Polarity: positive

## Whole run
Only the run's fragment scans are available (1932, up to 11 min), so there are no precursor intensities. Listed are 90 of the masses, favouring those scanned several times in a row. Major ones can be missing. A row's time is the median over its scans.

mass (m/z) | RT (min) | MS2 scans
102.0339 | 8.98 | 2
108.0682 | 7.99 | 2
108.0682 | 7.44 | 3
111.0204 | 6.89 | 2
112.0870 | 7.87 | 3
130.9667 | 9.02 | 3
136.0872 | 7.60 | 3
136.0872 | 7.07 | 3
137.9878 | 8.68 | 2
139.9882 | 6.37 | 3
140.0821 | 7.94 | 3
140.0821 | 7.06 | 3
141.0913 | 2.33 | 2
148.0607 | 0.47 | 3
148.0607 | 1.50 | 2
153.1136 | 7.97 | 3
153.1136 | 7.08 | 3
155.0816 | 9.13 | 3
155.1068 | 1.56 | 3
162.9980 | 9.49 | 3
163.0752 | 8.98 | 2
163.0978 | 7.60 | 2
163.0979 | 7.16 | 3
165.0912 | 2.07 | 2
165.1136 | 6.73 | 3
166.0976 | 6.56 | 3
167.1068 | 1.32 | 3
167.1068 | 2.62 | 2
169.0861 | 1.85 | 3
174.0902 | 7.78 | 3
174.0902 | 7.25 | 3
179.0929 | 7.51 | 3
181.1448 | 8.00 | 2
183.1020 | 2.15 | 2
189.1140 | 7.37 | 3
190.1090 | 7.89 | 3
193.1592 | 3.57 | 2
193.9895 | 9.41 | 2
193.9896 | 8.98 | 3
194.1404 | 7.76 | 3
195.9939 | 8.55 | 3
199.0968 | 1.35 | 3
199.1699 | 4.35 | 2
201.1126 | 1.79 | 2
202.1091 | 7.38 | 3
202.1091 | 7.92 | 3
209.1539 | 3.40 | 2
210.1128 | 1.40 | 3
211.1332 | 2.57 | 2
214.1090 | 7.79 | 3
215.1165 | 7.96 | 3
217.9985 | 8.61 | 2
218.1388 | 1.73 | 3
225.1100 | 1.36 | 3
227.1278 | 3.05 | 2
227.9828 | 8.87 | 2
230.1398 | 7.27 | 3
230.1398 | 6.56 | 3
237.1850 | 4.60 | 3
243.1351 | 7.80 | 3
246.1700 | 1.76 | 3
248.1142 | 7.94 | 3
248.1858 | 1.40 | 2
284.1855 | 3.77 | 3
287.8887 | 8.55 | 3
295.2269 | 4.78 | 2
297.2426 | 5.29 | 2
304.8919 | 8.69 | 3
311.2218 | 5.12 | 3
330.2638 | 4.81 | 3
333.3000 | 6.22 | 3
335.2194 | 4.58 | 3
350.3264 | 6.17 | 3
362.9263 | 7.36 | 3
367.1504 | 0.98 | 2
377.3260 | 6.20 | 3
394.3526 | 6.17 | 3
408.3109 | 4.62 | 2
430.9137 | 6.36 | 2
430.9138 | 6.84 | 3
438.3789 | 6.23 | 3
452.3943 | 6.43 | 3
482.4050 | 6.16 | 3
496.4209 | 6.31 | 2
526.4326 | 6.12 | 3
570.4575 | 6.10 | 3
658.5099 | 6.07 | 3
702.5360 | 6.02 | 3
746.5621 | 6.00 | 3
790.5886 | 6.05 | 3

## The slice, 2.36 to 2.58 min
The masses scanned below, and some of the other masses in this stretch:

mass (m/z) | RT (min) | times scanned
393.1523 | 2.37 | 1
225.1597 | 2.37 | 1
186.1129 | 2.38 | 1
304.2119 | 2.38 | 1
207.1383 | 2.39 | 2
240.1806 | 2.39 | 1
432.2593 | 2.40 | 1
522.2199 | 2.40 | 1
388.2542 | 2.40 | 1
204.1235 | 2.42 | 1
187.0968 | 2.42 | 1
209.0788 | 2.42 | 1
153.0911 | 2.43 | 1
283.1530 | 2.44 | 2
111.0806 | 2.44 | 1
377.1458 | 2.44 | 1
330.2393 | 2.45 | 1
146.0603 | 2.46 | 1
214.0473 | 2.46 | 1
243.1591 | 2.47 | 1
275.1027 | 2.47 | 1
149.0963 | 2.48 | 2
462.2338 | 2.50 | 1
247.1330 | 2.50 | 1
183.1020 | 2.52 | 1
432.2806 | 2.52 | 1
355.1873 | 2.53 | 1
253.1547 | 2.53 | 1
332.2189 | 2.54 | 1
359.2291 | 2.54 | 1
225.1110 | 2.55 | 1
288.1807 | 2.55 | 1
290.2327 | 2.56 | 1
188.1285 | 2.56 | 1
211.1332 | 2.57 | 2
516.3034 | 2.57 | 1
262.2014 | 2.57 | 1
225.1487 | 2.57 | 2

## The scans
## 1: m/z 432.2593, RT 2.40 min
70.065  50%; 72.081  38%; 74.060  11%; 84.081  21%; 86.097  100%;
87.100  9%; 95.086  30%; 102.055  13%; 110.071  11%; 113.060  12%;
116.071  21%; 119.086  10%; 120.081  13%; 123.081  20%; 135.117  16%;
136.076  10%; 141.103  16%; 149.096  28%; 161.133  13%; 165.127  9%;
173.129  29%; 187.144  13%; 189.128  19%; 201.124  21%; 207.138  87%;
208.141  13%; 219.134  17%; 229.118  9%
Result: Tentative composition C21H38NO8+. Estimated probability 0.81.
Peak formulas, by exact mass:
- 207.138 C13H19O2+
- 189.128 C13H17O+
- 165.127 C11H17O+
- 161.133 C12H17+
- 149.096 C10H13O+
- 135.117 C10H15+
- 123.081 C8H11O+
- 119.086 C9H11+
- 113.060 C6H9O2+
- 95.086 C7H11+

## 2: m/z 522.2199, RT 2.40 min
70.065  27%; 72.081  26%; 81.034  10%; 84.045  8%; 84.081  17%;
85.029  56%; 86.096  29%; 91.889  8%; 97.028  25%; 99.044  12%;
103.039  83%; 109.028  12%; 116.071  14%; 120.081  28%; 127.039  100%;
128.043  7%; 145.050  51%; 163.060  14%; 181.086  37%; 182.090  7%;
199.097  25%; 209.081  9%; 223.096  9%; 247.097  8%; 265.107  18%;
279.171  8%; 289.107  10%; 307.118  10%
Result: The ion is C22H36NO13+. Estimated probability 0.99.
Peak formulas, by exact mass:
- 265.107 C14H17O5+
- 247.097 C14H15O4+
- 223.096 C12H15O4+
- 209.081 C11H13O4+
- 199.097 C10H15O4+
- 181.086 C10H13O3+
- 163.060 C6H11O5+
- 145.050 C6H9O4+
- 127.039 C6H7O3+
- 109.028 C6H5O2+
- 103.039 C4H7O3+
- 99.044 C5H7O2+
- 97.028 C5H5O2+
- 85.029 C4H5O2+
- 81.034 C5H5O+

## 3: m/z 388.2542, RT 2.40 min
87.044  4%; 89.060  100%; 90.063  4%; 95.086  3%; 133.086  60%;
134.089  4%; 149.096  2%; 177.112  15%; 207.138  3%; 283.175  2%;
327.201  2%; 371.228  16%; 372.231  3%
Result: [M+NH4]+ of C16H34O9, probably Octaethylene glycol, OCCOCCOCCOCCOCCOCCOCCOCCO. Estimated probability 0.89.
Peak formulas, by exact mass:
- 371.228 C16H35O9+
- 177.112 C8H17O4+ (piece *CCOCCOCCOCCO)
- 133.086 C6H13O3+ (piece *CCOCCOCCO)
- 89.060 C4H9O2+ (piece *CCOCCO)
Possible structures for C16H34O9 [M+NH4]+ (probability):
- Octaethylene glycol, OCCOCCOCCOCCOCCOCCOCCOCCO (0.89)
- not listed (0.11)

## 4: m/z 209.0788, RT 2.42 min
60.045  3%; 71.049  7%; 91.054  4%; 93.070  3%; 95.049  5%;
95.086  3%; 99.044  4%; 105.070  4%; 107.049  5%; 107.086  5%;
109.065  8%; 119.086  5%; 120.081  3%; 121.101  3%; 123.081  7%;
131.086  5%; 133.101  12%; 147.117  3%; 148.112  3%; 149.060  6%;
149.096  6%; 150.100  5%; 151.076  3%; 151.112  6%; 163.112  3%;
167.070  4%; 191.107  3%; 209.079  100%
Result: Fragments with one fitting formula: 123.081 C8H11O+, 109.065 C7H9O+, 107.086 C8H11+, 99.044 C5H7O2+, 95.086 C7H11+, 95.049 C6H7O+, 93.070 C7H9+, 71.049 C4H7O+, 60.045 C2H6NO+.

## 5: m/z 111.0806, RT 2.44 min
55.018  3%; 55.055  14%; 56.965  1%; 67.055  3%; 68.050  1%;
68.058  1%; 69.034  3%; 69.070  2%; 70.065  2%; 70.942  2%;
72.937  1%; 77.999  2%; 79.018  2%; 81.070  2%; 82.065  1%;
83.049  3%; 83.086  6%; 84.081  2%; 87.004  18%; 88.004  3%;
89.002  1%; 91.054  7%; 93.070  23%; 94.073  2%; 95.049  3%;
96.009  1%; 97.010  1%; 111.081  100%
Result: C7H11O+; most likely C7H10O as [M+H]+. No structure assigned. Estimated probability 0.80.
Peak formulas, by exact mass:
- 111.081 C7H11O+ precursor
- 95.049 C6H7O+
- 93.070 C7H9+
- 83.086 C6H11+
- 83.049 C5H7O+
- 81.070 C6H9+
- 69.070 C5H9+
- 69.034 C4H5O+
- 67.055 C5H7+
- 55.055 C4H7+
- 55.018 C3H3O+

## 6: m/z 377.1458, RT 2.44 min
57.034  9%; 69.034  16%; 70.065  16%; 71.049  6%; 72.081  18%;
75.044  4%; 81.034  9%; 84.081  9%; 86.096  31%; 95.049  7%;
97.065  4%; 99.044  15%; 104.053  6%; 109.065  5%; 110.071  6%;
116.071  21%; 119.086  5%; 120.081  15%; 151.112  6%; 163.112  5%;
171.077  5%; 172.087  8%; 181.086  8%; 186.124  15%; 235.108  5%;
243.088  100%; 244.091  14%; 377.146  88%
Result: [M+H]+ of C17H20N4O6, probably Riboflavin, Cc1cc2nc3c(=O)[nH]c(=O)nc-3n(CC(O)C(O)C(O)CO)c2cc1C. Estimated probability 0.83.
Peak formulas, by exact mass:
- 377.146 C17H21N4O6+ precursor
- 243.088 C12H11N4O2+ (piece *n1c2nc(=O)[nH]c(=O)c-2nc2cc(C)c(C)cc21)
- 235.108 C12H15N2O3+
- 186.124 C8H16N3O2+
- 181.086 C10H13O3+
- 172.087 C10H10N3+
- 171.077 C7H11N2O3+
- 163.112 C11H15O+
- 151.112 C10H15O+
- 120.081 C8H10N+
- 119.086 C9H11+
- 116.071 C5H10NO2+
- 110.071 C5H8N3+
- 109.065 C7H9O+
- 99.044 C5H7O2+
- 97.065 C6H9O+
- 95.049 C6H7O+
- 86.096 C5H12N+
- 84.081 C5H10N+
- 81.034 C5H5O+
- 75.044 C3H7O2+
- 72.081 C4H10N+
- 71.049 C4H7O+
- 70.065 C4H8N+
- 69.034 C4H5O+
- 57.034 C3H5O+
Possible structures for C17H20N4O6 [M+H]+ (probability):
- Riboflavin, Cc1cc2nc3c(=O)[nH]c(=O)nc-3n(CC(O)C(O)C(O)CO)c2cc1C (0.83)
- not listed (0.17)

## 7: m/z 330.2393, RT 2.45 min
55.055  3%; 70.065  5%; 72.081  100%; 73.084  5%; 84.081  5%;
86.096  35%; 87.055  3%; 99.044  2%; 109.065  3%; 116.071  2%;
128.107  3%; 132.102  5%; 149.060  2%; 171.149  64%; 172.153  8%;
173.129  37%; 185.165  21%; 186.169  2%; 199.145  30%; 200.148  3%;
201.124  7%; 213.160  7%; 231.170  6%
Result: C16H32N3O4+; most likely C16H31N3O4 as [M+H]+. No structure assigned. Estimated probability 0.95.
Peak formulas, by exact mass:
- 231.170 C11H23N2O3+
- 213.160 C11H21N2O2+
- 201.124 C9H17N2O3+
- 199.145 C10H19N2O2+
- 185.165 C10H21N2O+
- 173.129 C8H17N2O2+
- 171.149 C9H19N2O+
- 132.102 C6H14NO2+
- 86.096 C5H12N+
- 84.081 C5H10N+
- 72.081 C4H10N+
- 70.065 C4H8N+
Possible structures for C16H31N3O4 [M+H]+ (probability):
- Val-Val-Leu, CC(C)CC(NC(=O)C(NC(=O)C(N)C(C)C)C(C)C)C(=O)O (0.29)
- Val-Val-Ile, CCC(C)C(NC(=O)C(NC(=O)C(N)C(C)C)C(C)C)C(=O)O (0.18)
- not listed (0.53)

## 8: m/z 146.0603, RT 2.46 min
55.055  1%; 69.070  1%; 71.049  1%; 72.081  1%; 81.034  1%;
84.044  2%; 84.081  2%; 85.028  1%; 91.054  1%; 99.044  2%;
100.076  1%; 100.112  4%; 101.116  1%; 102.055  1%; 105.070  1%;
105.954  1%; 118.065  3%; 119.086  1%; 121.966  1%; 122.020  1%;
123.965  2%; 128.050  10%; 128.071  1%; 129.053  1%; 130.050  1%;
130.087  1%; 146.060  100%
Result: The ion is C9H8NO+.

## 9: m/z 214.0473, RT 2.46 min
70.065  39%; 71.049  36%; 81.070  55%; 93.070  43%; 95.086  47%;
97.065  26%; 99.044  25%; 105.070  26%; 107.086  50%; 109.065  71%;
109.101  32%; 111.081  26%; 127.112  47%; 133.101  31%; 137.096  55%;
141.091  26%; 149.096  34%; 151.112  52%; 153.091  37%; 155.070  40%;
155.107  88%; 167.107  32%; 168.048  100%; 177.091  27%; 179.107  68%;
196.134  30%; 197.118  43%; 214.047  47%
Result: The ion is C10H9NNaO3+. Another ion of the same compound would help confirm this. Much of the strong signal is not assigned to this ion.

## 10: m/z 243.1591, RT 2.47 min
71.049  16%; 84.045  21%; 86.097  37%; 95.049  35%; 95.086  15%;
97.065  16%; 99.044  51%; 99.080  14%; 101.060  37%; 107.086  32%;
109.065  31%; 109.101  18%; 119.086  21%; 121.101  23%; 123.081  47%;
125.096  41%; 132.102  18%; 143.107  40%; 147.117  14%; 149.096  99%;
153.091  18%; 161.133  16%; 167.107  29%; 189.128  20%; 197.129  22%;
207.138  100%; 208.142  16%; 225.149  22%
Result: Losses from the precursor: H2O to 225.149, 2 H2O to 207.138, 3 H2O to 189.128. Fragments with one fitting formula: 167.107 C10H15O2+, 153.091 C9H13O2+, 143.107 C8H15O2+, 125.096 C8H13O+, 123.081 C8H11O+, 121.101 C9H13+, 109.101 C8H13+, 109.065 C7H9O+, 107.086 C8H11+, 101.060 C5H9O2+, 99.080 C6H11O+, 99.044 C5H7O2+, 97.065 C6H9O+, 95.086 C7H11+, 95.049 C6H7O+, 86.097 C5H12N+, 71.049 C4H7O+. Commonly read as 86.097 (leucine or isoleucine immonium), though other structures fit.

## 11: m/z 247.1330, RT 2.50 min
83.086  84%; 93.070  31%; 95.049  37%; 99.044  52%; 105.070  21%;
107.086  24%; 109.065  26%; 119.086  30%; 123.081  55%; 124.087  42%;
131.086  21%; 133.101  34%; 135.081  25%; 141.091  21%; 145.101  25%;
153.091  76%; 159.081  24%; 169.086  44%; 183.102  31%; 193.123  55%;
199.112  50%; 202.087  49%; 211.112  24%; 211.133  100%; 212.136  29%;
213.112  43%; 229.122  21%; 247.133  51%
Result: The ion is C15H19O3+. Estimated probability 0.99.
Peak formulas, by exact mass:
- 247.133 C15H19O3+ precursor
- 229.122 C15H17O2+
- 211.112 C15H15O+
- 199.112 C14H15O+
- 193.123 C12H17O2+
- 183.102 C10H15O3+
- 169.086 C9H13O3+
- 159.081 C11H11O+
- 153.091 C9H13O2+
- 145.101 C11H13+
- 141.091 C8H13O2+
- 135.081 C9H11O+
- 133.101 C10H13+
- 131.086 C10H11+
- 123.081 C8H11O+
- 119.086 C9H11+
- 109.065 C7H9O+
- 107.086 C8H11+
- 105.070 C8H9+
- 99.044 C5H7O2+
- 95.049 C6H7O+
- 93.070 C7H9+
- 83.086 C6H11+

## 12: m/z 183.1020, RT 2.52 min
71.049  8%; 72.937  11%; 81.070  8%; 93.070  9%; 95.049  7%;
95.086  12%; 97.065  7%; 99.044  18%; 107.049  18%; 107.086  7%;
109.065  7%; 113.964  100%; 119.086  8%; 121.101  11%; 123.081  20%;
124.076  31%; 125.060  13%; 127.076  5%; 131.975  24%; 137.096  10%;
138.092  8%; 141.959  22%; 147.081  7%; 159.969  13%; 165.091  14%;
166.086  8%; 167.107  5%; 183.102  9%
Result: Losses from the precursor: H2O to 165.091, CH2O2 to 137.096, C2H4O2 to 123.081. Fragments with one fitting formula: 167.107 C10H15O2+, 165.091 C10H13O2+, 138.092 C8H12NO+, 137.096 C9H13O+, 127.076 C7H11O2+, 125.060 C7H9O2+, 124.076 C7H10NO+, 123.081 C8H11O+, 121.101 C9H13+, 119.086 C9H11+, 109.065 C7H9O+, 107.086 C8H11+, 107.049 C7H7O+, 99.044 C5H7O2+, 97.065 C6H9O+, 95.086 C7H11+, 95.049 C6H7O+, 93.070 C7H9+, 81.070 C6H9+, 71.049 C4H7O+.

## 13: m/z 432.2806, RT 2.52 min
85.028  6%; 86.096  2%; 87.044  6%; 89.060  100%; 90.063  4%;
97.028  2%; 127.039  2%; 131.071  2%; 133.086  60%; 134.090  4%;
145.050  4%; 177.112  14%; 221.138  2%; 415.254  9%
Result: [M+NH4]+ of C18H38O10, probably Nonaethylene glycol, OCCOCCOCCOCCOCCOCCOCCOCCOCCO. Estimated probability 0.87.
Peak formulas, by exact mass:
- 415.254 C18H39O10+
- 177.112 C8H17O4+ (piece *CCOCCOCCOCCO)
- 145.050 C6H9O4+
- 133.086 C6H13O3+ (piece *CCOCCOCCO)
- 89.060 C4H9O2+ (piece *CCOCCO)
- 87.044 C4H7O2+
- 85.028 C4H5O2+
Possible structures for C18H38O10 [M+NH4]+ (probability):
- Nonaethylene glycol, OCCOCCOCCOCCOCCOCCOCCOCCOCCO (0.87)
- not listed (0.13)

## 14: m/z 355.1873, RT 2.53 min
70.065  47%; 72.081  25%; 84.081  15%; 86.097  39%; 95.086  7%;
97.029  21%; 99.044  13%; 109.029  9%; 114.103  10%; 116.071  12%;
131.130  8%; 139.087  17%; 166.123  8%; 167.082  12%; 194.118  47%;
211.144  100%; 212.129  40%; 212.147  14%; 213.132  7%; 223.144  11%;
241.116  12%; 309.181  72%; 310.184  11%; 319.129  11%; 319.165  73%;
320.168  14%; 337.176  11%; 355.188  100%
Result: C17H27N2O6+; most likely C17H26N2O6 as [M+H]+. No structure assigned. Estimated probability 0.84.
Peak formulas, by exact mass:
- 355.188 C17H27N2O6+ precursor
- 337.176 C17H25N2O5+
- 319.165 C17H23N2O4+
- 309.181 C16H25N2O4+
- 223.144 C12H19N2O2+
- 212.129 C11H18NO3+
- 211.144 C11H19N2O2+
- 194.118 C11H16NO2+
- 167.082 C8H11N2O2+
- 166.123 C10H16NO+
- 139.087 C7H11N2O+
- 116.071 C5H10NO2+
- 109.029 C6H5O2+
- 99.044 C5H7O2+
- 97.029 C5H5O2+
- 95.086 C7H11+
- 86.097 C5H12N+
- 84.081 C5H10N+
- 72.081 C4H10N+
- 70.065 C4H8N+
Possible structures for C17H26N2O6 [M+H]+ (probability):
- CC(C)CC1C(=O)N2CCCC2C2(O)OC(C(=O)O)(C(C)C)C(=O)N12 (0.48)
- not listed (0.52)

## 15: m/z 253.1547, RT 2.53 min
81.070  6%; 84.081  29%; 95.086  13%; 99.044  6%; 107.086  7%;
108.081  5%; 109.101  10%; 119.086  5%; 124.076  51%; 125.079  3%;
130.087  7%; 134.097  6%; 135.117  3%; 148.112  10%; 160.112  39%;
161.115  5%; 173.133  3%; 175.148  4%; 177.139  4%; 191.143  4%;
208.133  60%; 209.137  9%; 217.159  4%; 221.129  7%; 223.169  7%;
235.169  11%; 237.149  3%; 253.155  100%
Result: Tentative composition C13H21N2O3+. Estimated probability 0.70.
Peak formulas, by exact mass:
- 253.155 C13H21N2O3+ precursor
- 221.129 C12H17N2O2+
- 208.133 C12H18NO2+
- 177.139 C11H17N2+
- 160.112 C11H14N+
- 148.112 C10H14N+
- 135.117 C10H15+
- 134.097 C9H12N+
- 130.087 C6H12NO2+
- 124.076 C7H10NO+
- 119.086 C9H11+
- 109.101 C8H13+
- 108.081 C7H10N+
- 107.086 C8H11+
- 99.044 C5H7O2+
- 95.086 C7H11+
- 84.081 C5H10N+
- 81.070 C6H9+

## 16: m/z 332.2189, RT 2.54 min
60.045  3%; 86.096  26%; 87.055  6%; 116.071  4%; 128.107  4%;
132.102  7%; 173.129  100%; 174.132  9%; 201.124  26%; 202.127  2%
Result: C15H30N3O5+; most likely C15H29N3O5 as [M+H]+. No structure assigned. Estimated probability 0.99.
Peak formulas, by exact mass:
- 201.124 C9H17N2O3+
- 173.129 C8H17N2O2+
- 132.102 C6H14NO2+
- 87.055 C3H7N2O+
- 86.096 C5H12N+
Possible structures for C15H29N3O5 [M+H]+ (probability):
- Ser-Ile-Ile, CCC(C)C(NC(=O)C(NC(=O)C(N)CO)C(C)CC)C(=O)O (0.16)
- Ser-Ile-Leu, CCC(C)C(NC(=O)C(N)CO)C(=O)NC(CC(C)C)C(=O)O (0.10)
- Ser-Leu-Leu, CC(C)CC(NC(=O)C(CC(C)C)NC(=O)C(N)CO)C(=O)O (0.04)
- Ser-Leu-Ile, CCC(C)C(NC(=O)C(CC(C)C)NC(=O)C(N)CO)C(=O)O (0.04)
- not listed (0.66)

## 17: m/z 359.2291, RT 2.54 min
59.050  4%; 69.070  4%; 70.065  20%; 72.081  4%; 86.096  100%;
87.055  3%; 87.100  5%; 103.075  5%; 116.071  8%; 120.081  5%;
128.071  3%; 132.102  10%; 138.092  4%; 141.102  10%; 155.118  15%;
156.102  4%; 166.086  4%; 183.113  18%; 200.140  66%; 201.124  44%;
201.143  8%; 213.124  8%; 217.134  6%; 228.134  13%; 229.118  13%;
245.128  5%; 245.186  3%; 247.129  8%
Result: Tentatively Asn-Leu-Ile, CCC(C)C(NC(=O)C(CC(C)C)NC(=O)C(N)CC(N)=O)C(=O)O or a related isomer (C16H30N4O5, [M+H]+). Estimated probability 0.52. Likely class: Polypeptides.
Peak formulas, by exact mass:
- 247.129 C10H19N2O5+
- 245.128 C14H17N2O2+
- 229.118 C10H17N2O4+
- 228.134 C10H18N3O3+
- 217.134 C13H17N2O+
- 213.124 C10H17N2O3+
- 201.124 C9H17N2O3+
- 200.140 C9H18N3O2+
- 183.113 C9H15N2O2+
- 156.102 C8H14NO2+
- 155.118 C8H15N2O+
- 141.102 C7H13N2O+
- 132.102 C6H14NO2+
- 120.081 C8H10N+
- 116.071 C5H10NO2+
- 103.075 C5H11O2+
- 86.096 C5H12N+
- 70.065 C4H8N+

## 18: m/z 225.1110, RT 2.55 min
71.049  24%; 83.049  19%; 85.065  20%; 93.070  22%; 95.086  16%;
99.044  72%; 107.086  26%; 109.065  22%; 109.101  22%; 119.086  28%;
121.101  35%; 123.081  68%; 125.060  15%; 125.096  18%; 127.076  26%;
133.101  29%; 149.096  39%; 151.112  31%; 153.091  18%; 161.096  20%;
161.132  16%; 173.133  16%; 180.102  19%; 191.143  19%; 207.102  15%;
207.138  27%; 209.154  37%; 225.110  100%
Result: Losses from the precursor: H2O to 207.102, CH2O2 + H2O to 161.096, C2H2O3 to 151.112, C5H8O4 to 93.070. Fragments with one fitting formula: 153.091 C9H13O2+, 151.112 C10H15O+, 149.096 C10H13O+, 133.101 C10H13+, 127.076 C7H11O2+, 125.096 C8H13O+, 125.060 C7H9O2+, 123.081 C8H11O+, 121.101 C9H13+, 119.086 C9H11+, 109.101 C8H13+, 109.065 C7H9O+, 107.086 C8H11+, 99.044 C5H7O2+, 95.086 C7H11+, 93.070 C7H9+, 85.065 C5H9O+, 83.049 C5H7O+, 71.049 C4H7O+.

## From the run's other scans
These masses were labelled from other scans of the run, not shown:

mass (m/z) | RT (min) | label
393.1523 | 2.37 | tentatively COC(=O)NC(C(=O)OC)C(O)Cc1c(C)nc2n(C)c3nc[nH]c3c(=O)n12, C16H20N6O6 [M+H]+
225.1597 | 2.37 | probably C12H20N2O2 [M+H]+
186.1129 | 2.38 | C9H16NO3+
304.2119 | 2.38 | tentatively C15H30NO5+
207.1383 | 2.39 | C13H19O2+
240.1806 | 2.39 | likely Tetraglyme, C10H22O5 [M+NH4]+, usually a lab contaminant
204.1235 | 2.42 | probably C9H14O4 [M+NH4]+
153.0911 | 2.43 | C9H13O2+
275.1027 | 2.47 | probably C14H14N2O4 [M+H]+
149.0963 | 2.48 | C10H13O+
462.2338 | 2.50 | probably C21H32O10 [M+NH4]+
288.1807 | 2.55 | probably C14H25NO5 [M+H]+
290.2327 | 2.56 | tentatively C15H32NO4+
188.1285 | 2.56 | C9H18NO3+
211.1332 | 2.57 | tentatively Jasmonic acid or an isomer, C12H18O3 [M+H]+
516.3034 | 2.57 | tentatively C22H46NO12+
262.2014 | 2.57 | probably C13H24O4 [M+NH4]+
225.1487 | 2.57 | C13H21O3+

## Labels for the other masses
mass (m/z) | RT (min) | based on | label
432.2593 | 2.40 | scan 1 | tentatively C21H38NO8+
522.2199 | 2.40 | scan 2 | C22H36NO13+
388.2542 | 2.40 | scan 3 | likely Octaethylene glycol, C16H34O9 [M+NH4]+, usually a lab contaminant
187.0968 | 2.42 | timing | probably [M+H]+ of the molecule that gives 204.1235 (C9H14O4)
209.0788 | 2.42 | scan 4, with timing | probably [M+Na]+ of the molecule that gives 204.1235 (C9H14O4)
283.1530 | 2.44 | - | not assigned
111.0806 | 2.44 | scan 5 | probably C7H10O [M+H]+
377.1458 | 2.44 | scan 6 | likely Riboflavin, C17H20N4O6 [M+H]+
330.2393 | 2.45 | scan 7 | probably C16H31N3O4 [M+H]+
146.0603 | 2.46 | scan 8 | probably C9H8NO+
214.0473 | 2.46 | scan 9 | probably C10H9NNaO3+ (the spectrum may be mixed)
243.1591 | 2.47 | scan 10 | not assigned
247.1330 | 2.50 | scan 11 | C15H19O3+
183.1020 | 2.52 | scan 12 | not assigned
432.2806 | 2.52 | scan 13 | likely Nonaethylene glycol, C18H38O10 [M+NH4]+, usually a lab contaminant
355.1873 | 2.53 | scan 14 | probably C17H26N2O6 [M+H]+
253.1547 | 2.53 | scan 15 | tentatively C13H21N2O3+
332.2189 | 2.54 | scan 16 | probably C15H29N3O5 [M+H]+
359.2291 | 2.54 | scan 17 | tentatively Asn-Leu-Ile or an isomer, C16H30N4O5 [M+H]+
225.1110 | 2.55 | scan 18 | not assigned

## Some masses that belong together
- At 2.42 min, 3 masses probably come from one molecule, C9H14O4: 204.1235 [M+NH4]+, 187.0968 [M+H]+ and 209.0788 [M+Na]+.